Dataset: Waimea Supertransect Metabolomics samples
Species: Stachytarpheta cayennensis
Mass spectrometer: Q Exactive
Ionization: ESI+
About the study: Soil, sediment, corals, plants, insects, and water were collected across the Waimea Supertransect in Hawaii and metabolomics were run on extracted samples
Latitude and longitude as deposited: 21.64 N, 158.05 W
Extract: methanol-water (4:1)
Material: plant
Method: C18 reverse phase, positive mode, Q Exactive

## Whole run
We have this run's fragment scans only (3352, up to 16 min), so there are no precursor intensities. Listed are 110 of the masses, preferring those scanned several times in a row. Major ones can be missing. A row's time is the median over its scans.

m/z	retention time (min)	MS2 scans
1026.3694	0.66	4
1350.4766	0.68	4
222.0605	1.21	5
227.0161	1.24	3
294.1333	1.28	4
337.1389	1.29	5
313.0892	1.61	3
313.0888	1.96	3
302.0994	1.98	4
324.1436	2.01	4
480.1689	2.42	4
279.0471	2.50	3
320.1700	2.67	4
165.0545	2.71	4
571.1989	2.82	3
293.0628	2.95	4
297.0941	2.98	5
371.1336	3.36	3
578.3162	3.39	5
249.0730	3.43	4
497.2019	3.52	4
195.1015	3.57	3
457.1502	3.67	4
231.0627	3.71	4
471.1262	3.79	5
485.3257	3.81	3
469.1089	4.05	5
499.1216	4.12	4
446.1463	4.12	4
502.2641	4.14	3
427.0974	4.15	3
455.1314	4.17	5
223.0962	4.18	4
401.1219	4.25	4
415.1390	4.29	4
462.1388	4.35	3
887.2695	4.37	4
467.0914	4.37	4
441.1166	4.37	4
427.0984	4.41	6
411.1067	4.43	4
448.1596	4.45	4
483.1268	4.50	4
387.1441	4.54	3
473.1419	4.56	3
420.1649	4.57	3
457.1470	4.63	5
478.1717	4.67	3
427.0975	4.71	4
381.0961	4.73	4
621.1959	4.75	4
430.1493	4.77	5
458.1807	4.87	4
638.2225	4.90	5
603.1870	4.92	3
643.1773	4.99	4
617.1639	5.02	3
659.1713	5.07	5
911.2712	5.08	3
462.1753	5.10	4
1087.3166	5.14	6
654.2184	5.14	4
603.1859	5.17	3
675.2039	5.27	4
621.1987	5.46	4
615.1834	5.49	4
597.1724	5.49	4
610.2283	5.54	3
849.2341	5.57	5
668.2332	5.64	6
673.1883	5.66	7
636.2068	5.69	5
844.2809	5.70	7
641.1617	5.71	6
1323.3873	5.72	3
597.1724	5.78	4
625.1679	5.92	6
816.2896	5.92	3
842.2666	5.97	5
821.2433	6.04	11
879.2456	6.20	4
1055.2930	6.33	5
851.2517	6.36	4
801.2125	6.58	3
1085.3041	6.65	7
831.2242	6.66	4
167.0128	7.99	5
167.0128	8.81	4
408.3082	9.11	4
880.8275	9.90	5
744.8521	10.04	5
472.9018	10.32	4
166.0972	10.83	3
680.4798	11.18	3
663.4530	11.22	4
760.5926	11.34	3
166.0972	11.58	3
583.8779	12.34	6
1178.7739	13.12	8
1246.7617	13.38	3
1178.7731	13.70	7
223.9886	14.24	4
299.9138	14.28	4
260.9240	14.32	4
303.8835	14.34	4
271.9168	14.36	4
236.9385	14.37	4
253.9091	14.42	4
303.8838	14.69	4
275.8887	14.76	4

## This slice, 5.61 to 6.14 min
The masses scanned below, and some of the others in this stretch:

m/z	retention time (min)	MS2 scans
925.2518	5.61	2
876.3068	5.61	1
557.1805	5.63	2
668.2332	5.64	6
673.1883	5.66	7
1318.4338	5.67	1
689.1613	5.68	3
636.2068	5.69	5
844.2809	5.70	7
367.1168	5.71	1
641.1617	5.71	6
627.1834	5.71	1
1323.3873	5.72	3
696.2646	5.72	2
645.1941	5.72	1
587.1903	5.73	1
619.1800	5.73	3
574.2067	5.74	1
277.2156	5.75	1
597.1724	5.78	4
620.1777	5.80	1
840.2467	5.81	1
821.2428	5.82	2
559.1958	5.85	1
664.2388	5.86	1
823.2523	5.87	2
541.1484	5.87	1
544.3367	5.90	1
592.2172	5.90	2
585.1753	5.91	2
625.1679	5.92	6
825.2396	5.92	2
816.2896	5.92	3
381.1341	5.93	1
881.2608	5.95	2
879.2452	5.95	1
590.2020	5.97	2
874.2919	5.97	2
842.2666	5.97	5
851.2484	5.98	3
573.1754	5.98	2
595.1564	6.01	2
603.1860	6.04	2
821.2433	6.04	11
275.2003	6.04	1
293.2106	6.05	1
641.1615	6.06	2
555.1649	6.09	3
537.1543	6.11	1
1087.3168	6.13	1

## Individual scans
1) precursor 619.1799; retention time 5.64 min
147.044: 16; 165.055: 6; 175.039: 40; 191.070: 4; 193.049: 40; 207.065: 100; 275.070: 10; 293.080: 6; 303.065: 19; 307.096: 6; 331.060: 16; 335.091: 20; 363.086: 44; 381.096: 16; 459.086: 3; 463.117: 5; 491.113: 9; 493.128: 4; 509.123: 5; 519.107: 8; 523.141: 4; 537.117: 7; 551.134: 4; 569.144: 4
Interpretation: Best ion formula, uncertain: C33H31O12+. Estimated probability 0.75.
Peak assignments: 147.044 C9H7O2+; 165.055 C9H9O3+; 175.039 C10H7O3+; 191.070 C11H11O3+; 193.049 C10H9O4+; 207.065 C11H11O4+; 275.070 C18H11O3+; 303.065 C19H11O4+; 331.060 C20H11O5+; 335.091 C20H15O5+; 363.086 C21H15O6+; 381.096 C21H17O7+; 491.113 C30H19O7+; 509.123 C30H21O8+; 519.107 C31H19O8+; 537.117 C31H21O9+; 551.134 C32H23O9+; 569.144 C32H25O10+

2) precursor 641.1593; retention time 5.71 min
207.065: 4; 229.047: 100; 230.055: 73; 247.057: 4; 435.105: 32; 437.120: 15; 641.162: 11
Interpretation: Best ion formula, uncertain: C33H30NaO12+. This ion alone may not settle the call. Estimated probability 0.52.
Peak assignments: 229.047 C11H10NaO4+; 230.055 C11H11NaO4+•; 435.105 C22H20NaO8+; 437.120 C22H22NaO8+; 641.162 C33H30NaO12+ precursor

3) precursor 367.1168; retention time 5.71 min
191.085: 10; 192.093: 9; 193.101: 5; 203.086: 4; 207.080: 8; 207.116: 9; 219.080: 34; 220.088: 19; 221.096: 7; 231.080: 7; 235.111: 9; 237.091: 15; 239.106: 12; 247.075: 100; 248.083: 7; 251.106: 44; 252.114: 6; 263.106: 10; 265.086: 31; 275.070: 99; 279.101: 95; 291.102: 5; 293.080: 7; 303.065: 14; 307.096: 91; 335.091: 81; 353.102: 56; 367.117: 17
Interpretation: Ion C21H19O6+, likely [M+H]+ of C21H18O6; structure open. Estimated probability 0.73.
Peak assignments: 191.085 C15H11+; 193.101 C15H13+; 203.086 C16H11+; 207.080 C15H11O+; 207.116 C16H15+; 219.080 C16H11O+; 220.088 C16H12O+•; 221.096 C16H13O+; 231.080 C17H11O+; 237.091 C16H13O2+; 239.106 C16H15O2+; 247.075 C17H11O2+; 251.106 C17H15O2+; 263.106 C18H15O2+; 265.086 C17H13O3+; 275.070 C18H11O3+; 279.101 C18H15O3+; 291.102 C19H15O3+; 293.080 C18H13O4+; 303.065 C19H11O4+; 307.096 C19H15O4+; 335.091 C20H15O5+; 353.102 C20H17O6+; 367.117 C21H19O6+ precursor

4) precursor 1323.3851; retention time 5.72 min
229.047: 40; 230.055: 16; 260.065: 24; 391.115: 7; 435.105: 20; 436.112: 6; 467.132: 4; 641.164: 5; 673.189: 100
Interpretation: Best ion formula, uncertain: C68H68NaO26+. Much of the strong signal is not assigned to this ion.

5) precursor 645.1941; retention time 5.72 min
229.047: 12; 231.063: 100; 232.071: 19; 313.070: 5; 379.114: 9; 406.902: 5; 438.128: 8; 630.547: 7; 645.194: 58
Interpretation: Best ion formula, uncertain: C33H34NaO12+. Estimated probability 0.50.
Peak assignments: 229.047 C11H10NaO4+; 231.063 C11H12NaO4+; 232.071 C11H13NaO4+•; 313.070 C17H13O6+; 645.194 C33H34NaO12+ precursor

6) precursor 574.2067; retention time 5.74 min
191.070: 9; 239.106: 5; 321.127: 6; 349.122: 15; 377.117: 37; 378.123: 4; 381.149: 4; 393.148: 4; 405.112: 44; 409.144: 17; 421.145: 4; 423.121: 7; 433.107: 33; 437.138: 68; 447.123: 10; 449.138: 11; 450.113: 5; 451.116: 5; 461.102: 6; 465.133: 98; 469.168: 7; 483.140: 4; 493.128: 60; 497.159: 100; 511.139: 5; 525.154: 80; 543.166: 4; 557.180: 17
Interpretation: Ion C32H32NO9+, likely [M+NH4]+ of C32H28O9; structure open. Estimated probability 0.88.
Peak assignments: 191.070 C11H11O3+; 321.127 C24H17O+; 349.122 C25H17O2+; 377.117 C26H17O3+; 381.149 C26H21O3+; 393.148 C27H21O3+; 409.144 C27H21O4+; 421.145 C28H21O4+; 437.138 C28H21O5+; 447.123 C29H19O5+; 449.138 C29H21O5+; 461.102 C29H17O6+; 465.133 C29H21O6+; 493.128 C30H21O7+; 497.159 C30H25O7+; 511.139 C30H23O8+; 525.154 C31H25O8+; 543.166 C31H27O9+; 557.180 C32H29O9+

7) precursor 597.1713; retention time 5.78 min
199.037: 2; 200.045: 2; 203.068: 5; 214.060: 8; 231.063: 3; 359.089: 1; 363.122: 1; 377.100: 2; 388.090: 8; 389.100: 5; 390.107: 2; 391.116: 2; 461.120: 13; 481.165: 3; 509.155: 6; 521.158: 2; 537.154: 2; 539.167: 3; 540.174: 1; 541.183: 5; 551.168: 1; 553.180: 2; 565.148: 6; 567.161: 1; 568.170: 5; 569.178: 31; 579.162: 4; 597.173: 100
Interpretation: Ion C32H30NaO10+, likely [M+Na]+ of C32H30O10; structure open. This ion alone may not settle the call. Estimated probability 0.71.
Peak assignments: 199.037 C10H8NaO3+; 203.068 C10H12NaO3+; 214.060 C11H11NaO3+•; 231.063 C11H12NaO4+; 377.100 C20H18NaO6+; 389.100 C21H18NaO6+; 391.116 C21H20NaO6+; 461.120 C24H22NaO8+; 481.165 C30H25O6+; 521.158 C30H26NaO7+; 537.154 C30H26NaO8+; 539.167 C30H28NaO8+; 541.183 C30H30NaO8+; 551.168 C31H28NaO8+; 565.148 C31H26NaO9+; 568.170 C31H29NaO9+•; 569.178 C31H30NaO9+; 579.162 C32H28NaO9+; 597.173 C32H30NaO10+ precursor

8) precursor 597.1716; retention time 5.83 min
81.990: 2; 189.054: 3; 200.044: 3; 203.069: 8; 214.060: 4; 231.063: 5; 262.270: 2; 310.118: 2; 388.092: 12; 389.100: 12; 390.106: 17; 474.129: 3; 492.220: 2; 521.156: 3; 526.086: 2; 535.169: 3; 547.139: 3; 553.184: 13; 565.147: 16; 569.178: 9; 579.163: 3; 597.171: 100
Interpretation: Ion C32H30NaO10+, likely [M+Na]+ of C32H30O10; structure open. This ion alone may not settle the call. Estimated probability 0.79.
Peak assignments: 189.054 C11H9O3+; 200.044 C10H9NaO3+•; 203.069 C10H12NaO3+; 214.060 C11H11NaO3+•; 231.063 C11H12NaO4+; 310.118 C17H19NaO4+•; 388.092 C21H17NaO6+•; 389.100 C21H18NaO6+; 474.129 C25H23NaO8+•; 526.086 C27H19NaO10+•; 553.184 C31H30NaO8+; 565.147 C31H26NaO9+; 569.178 C31H30NaO9+; 579.163 C32H28NaO9+; 597.171 C32H30NaO10+ precursor

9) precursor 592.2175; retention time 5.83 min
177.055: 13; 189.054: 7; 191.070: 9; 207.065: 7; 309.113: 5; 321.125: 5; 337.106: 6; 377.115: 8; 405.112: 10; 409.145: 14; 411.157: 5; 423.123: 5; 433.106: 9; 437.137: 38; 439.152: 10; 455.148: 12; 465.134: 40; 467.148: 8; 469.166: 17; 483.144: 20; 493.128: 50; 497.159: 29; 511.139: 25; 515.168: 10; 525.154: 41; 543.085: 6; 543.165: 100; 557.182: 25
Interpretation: Ion C32H34NO10+, likely [M+NH4]+ of C32H30O10; structure open. Estimated probability 0.82.
Peak assignments: 177.055 C10H9O3+; 189.054 C11H9O3+; 191.070 C11H11O3+; 207.065 C11H11O4+; 309.113 C19H17O4+; 409.145 C27H21O4+; 465.134 C29H21O6+; 469.166 C29H25O6+; 483.144 C29H23O7+; 493.128 C30H21O7+; 497.159 C30H25O7+; 511.139 C30H23O8+; 525.154 C31H25O8+; 543.165 C31H27O9+; 557.182 C32H29O9+

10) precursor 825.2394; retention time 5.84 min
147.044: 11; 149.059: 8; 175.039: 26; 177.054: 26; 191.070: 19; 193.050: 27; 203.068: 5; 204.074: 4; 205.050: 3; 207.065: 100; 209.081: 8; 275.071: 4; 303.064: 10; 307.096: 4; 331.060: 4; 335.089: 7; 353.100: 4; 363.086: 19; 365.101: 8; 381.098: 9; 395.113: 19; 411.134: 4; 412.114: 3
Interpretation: Best ion formula, uncertain: C44H41O16+. Estimated probability 0.66.
Peak assignments: 147.044 C9H7O2+; 149.059 C9H9O2+; 175.039 C10H7O3+; 177.054 C10H9O3+; 191.070 C11H11O3+; 193.050 C10H9O4+; 207.065 C11H11O4+; 209.081 C11H13O4+; 331.060 C20H11O5+; 363.086 C21H15O6+; 365.101 C21H17O6+; 381.098 C21H17O7+; 395.113 C22H19O7+

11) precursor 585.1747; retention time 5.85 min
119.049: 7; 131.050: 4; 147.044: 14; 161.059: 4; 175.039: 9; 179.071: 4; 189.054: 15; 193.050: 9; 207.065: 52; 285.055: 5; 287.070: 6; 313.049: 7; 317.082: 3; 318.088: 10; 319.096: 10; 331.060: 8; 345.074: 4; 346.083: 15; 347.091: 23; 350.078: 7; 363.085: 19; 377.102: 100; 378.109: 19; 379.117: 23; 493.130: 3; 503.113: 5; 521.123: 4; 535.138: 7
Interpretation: Best ion formula, uncertain: C33H29O10+. Estimated probability 0.50.
Peak assignments: 119.049 C8H7O+; 147.044 C9H7O2+; 175.039 C10H7O3+; 189.054 C11H9O3+; 193.050 C10H9O4+; 207.065 C11H11O4+; 287.070 C19H11O3+; 319.096 C20H15O4+; 331.060 C20H11O5+; 346.083 C21H14O5+•; 347.091 C21H15O5+; 377.102 C22H17O6+; 379.117 C22H19O6+; 503.113 C31H19O7+; 535.138 C32H23O8+

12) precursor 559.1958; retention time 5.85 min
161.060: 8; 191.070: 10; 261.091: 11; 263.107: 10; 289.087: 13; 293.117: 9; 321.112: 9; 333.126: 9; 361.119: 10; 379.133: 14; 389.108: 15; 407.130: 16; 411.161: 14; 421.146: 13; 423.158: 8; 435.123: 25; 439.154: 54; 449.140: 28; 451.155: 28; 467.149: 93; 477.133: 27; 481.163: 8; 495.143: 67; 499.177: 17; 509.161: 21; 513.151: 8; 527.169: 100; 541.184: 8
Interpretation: Ion C32H31O9+, likely [M+H]+ of C32H30O9; structure open. Estimated probability 0.81.
Peak assignments: 161.060 C10H9O2+; 191.070 C11H11O3+; 261.091 C18H13O2+; 263.107 C18H15O2+; 289.087 C19H13O3+; 293.117 C19H17O3+; 321.112 C20H17O4+; 379.133 C26H19O3+; 407.130 C27H19O4+; 411.161 C27H23O4+; 421.146 C28H21O4+; 439.154 C28H23O5+; 449.140 C29H21O5+; 451.155 C29H23O5+; 467.149 C29H23O6+; 477.133 C30H21O6+; 495.143 C30H23O7+; 499.177 C30H27O7+; 509.161 C31H25O7+; 527.169 C31H27O8+

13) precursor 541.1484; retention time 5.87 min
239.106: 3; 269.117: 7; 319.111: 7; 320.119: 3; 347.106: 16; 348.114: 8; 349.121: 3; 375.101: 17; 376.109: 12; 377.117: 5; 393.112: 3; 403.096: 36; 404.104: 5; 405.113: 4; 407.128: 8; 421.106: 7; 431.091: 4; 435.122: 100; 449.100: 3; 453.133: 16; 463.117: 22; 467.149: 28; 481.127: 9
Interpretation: Best ion formula, uncertain: C31H25O9+. Estimated probability 0.70.
Peak assignments: 269.117 C17H17O3+; 319.111 C24H15O+; 347.106 C25H15O2+; 375.101 C26H15O3+; 376.109 C26H16O3+•; 377.117 C26H17O3+; 403.096 C27H15O4+; 407.128 C27H19O4+; 431.091 C28H15O5+; 435.122 C28H19O5+; 453.133 C28H21O6+; 463.117 C29H19O6+; 467.149 C29H23O6+

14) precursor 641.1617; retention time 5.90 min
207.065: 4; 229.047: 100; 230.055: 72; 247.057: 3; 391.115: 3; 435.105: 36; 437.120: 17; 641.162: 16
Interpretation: Ion C33H30NaO12+, likely [M+Na]+ of C33H30O12; structure open. A better scan would help confirm this. Estimated probability 0.76.
Peak assignments: 207.065 C11H11O4+; 229.047 C11H10NaO4+; 230.055 C11H11NaO4+•; 435.105 C22H20NaO8+; 437.120 C22H22NaO8+; 641.162 C33H30NaO12+ precursor

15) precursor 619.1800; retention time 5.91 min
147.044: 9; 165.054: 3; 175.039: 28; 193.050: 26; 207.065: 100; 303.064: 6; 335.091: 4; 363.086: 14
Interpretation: Elutes with scan 14, and together they fit one molecule, C33H30O12, as [M+Na]+ there and [M+H]+ here. So this ion is probably C33H31O12+.
Peak assignments: 147.044 C9H7O2+; 175.039 C10H7O3+; 193.050 C10H9O4+; 207.065 C11H11O4+; 363.086 C21H15O6+

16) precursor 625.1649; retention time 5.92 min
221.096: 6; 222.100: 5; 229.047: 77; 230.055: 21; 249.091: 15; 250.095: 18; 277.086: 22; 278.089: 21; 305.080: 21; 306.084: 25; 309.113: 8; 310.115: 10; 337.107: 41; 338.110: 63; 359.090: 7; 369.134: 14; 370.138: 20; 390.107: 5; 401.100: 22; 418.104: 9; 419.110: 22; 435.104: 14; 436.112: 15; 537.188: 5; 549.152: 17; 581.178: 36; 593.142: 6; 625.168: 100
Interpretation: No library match. Formula: undetermined. Mass differences fit CO2 to 581.178.

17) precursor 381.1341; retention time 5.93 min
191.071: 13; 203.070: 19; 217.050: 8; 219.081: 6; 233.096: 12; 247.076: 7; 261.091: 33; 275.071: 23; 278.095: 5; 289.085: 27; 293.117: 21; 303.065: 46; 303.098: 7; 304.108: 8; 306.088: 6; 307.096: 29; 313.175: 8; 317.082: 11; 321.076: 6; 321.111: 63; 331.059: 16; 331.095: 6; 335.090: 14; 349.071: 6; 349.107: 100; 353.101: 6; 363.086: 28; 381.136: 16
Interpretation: Reads as metal adduct ion. Estimated probability 0.63.

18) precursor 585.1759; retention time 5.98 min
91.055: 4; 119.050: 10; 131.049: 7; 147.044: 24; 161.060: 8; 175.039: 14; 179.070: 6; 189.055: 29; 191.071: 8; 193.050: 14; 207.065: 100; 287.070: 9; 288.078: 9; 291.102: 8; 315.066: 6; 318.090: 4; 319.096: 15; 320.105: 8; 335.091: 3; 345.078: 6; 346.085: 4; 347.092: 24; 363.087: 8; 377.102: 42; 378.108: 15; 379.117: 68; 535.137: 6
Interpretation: Best ion formula, uncertain: C33H29O10+. Estimated probability 0.50.
Peak assignments: 119.050 C8H7O+; 131.049 C9H7O+; 147.044 C9H7O2+; 161.060 C10H9O2+; 175.039 C10H7O3+; 179.070 C10H11O3+; 189.055 C11H9O3+; 191.071 C11H11O3+; 193.050 C10H9O4+; 207.065 C11H11O4+; 287.070 C19H11O3+; 291.102 C19H15O3+; 315.066 C20H11O4+; 345.078 C21H13O5+; 347.092 C21H15O5+; 363.087 C21H15O6+; 377.102 C22H17O6+; 379.117 C22H19O6+

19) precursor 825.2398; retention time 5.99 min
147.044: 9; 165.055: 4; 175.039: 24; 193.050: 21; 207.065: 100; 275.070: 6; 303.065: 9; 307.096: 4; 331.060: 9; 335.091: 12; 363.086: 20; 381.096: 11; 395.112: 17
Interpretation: Best ion formula, uncertain: C44H41O16+. Estimated probability 0.53.
Peak assignments: 147.044 C9H7O2+; 175.039 C10H7O3+; 193.050 C10H9O4+; 207.065 C11H11O4+; 275.070 C18H11O3+; 331.060 C20H11O5+; 335.091 C20H15O5+; 363.086 C21H15O6+; 381.096 C21H17O7+; 395.112 C22H19O7+

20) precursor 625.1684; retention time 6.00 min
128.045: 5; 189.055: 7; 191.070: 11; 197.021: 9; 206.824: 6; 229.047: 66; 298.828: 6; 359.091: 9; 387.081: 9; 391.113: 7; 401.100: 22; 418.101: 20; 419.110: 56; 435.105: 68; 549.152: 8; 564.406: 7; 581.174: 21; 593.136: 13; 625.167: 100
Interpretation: Best ion formula, uncertain: C33H30NaO11+. This ion alone may not settle the call. Estimated probability 0.63.
Peak assignments: 189.055 C11H9O3+; 191.070 C11H11O3+; 197.021 C10H6NaO3+; 229.047 C11H10NaO4+; 401.100 C22H18NaO6+; 419.110 C22H20NaO7+; 435.105 C22H20NaO8+; 549.152 C31H26NaO8+; 625.167 C33H30NaO11+ precursor

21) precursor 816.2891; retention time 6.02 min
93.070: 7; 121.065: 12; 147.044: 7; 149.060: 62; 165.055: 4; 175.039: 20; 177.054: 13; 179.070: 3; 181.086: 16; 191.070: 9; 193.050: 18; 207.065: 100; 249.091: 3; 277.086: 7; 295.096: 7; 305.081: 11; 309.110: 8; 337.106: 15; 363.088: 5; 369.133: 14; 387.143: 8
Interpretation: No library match. Formula: undetermined. Low-mass fragments fit 121.065 C8H9O+, 93.070 C7H9+.

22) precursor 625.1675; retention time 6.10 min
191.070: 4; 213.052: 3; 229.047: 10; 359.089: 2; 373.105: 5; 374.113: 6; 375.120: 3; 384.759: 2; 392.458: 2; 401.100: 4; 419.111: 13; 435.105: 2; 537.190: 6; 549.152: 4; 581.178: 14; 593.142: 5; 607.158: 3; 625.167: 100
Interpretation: Best ion formula, uncertain: C33H30NaO11+. Estimated probability 0.61.
Structure candidates for C33H30O11 [M+Na]+, most likely first: Dermocanarin 9, COc1cc(OC)c2c(c1)C(=O)C1=C(C2=O)c2c(OC)cc3cc4c(c(O)c3c2OC(=O)CC(C)(O)C1)C(=O)CC(C)(O)C4: 7%; Dermocanarin 8, COc1cc(OC)c2c(c1)C(=O)C1=C(C2=O)c2c(CO)cc3cc4c(c(O)c3c2OC(=O)CC(C)(O)C1)C(=O)CC(C)(O)C4: 5%; not listed: 88%
Peak assignments: 191.070 C11H11O3+; 213.052 C11H10NaO3+; 229.047 C11H10NaO4+; 359.089 C20H16NaO5+; 373.105 C21H18NaO5+; 374.113 C21H19NaO5+•; 375.120 C21H20NaO5+; 401.100 C22H18NaO6+; 419.111 C22H20NaO7+; 435.105 C22H20NaO8+; 537.190 C31H30NaO7+; 549.152 C31H26NaO8+; 581.178 C32H30NaO9+; 593.142 C32H26NaO10+; 607.158 C33H28NaO10+; 625.167 C33H30NaO11+ precursor

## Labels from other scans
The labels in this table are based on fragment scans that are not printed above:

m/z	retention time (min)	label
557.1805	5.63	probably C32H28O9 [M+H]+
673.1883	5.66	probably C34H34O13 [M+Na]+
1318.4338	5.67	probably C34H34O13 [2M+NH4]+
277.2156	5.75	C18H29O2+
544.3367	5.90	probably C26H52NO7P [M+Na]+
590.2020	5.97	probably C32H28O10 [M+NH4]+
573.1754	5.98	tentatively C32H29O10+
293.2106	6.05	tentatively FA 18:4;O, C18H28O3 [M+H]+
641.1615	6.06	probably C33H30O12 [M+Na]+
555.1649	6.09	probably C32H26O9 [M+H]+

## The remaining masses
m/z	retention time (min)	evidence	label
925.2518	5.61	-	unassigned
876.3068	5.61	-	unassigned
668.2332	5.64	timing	probably [M+NH4]+ of the molecule that gives 673.1883 (C34H34O13)
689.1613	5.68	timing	probably [M+K]+ of the molecule that gives 673.1883 (C34H34O13)
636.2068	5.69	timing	probably [M+NH4]+ of the molecule that gives 641.1617 (C33H30O12)
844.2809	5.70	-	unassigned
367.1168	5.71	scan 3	probably C21H18O6 [M+H]+
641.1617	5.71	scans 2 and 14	probably C33H30O12 [M+Na]+
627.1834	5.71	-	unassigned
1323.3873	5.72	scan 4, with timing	probably [2M+Na]+ of the molecule that gives 673.1883 (C34H34O13)
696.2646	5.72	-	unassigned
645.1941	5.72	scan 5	tentatively C33H34NaO12+
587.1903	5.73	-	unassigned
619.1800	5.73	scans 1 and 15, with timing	probably [M+H]+ of the molecule that gives 641.1617 (C33H30O12)
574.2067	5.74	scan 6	probably C32H28O9 [M+NH4]+
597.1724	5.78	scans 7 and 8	probably C32H30O10 [M+Na]+
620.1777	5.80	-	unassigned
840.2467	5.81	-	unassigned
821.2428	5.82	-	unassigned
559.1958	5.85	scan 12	probably C32H30O9 [M+H]+
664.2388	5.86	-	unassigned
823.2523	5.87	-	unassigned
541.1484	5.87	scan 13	tentatively C31H25O9+
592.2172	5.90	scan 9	probably C32H30O10 [M+NH4]+
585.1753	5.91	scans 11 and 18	tentatively C33H29O10+
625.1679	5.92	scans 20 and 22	tentatively C33H30NaO11+
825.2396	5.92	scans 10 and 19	tentatively C44H41O16+
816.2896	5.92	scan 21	unassigned
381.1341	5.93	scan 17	probably a metal adduct ion
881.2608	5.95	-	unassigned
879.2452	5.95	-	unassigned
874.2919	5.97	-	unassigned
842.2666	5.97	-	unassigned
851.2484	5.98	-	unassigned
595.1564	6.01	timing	probably [M+Na]+ of the molecule that gives 590.2020 (C32H28O10)
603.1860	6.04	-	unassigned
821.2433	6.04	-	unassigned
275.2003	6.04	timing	probably [M+H-H2O]+ of the molecule that gives 293.2106 (tentatively FA 18:4;O)
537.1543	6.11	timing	probably [M+H-H2O]+ of the molecule that gives 555.1649 (C32H26O9)
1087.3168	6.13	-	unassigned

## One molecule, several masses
- At 5.66 min, 4 masses probably come from one molecule, C34H34O13: 673.1883 [M+Na]+, 668.2332 [M+NH4]+, 689.1613 [M+K]+ and 1323.3873 [2M+Na]+.
- At 5.71 min, 3 masses probably come from one molecule, C33H30O12: 641.1617 [M+Na]+, 619.1800 [M+H]+ and 636.2068 [M+NH4]+.
- At 5.97 min, 2 masses probably come from one molecule, C32H28O10: 590.2020 [M+NH4]+ and 595.1564 [M+Na]+.
- At 6.05 min, 2 masses probably come from one molecule, tentatively FA 18:4;O (C18H28O3): 293.2106 [M+H]+ and 275.2003 [M+H-H2O]+.
- At 6.09 min, 2 masses probably come from one molecule, C32H26O9: 555.1649 [M+H]+ and 537.1543 [M+H-H2O]+.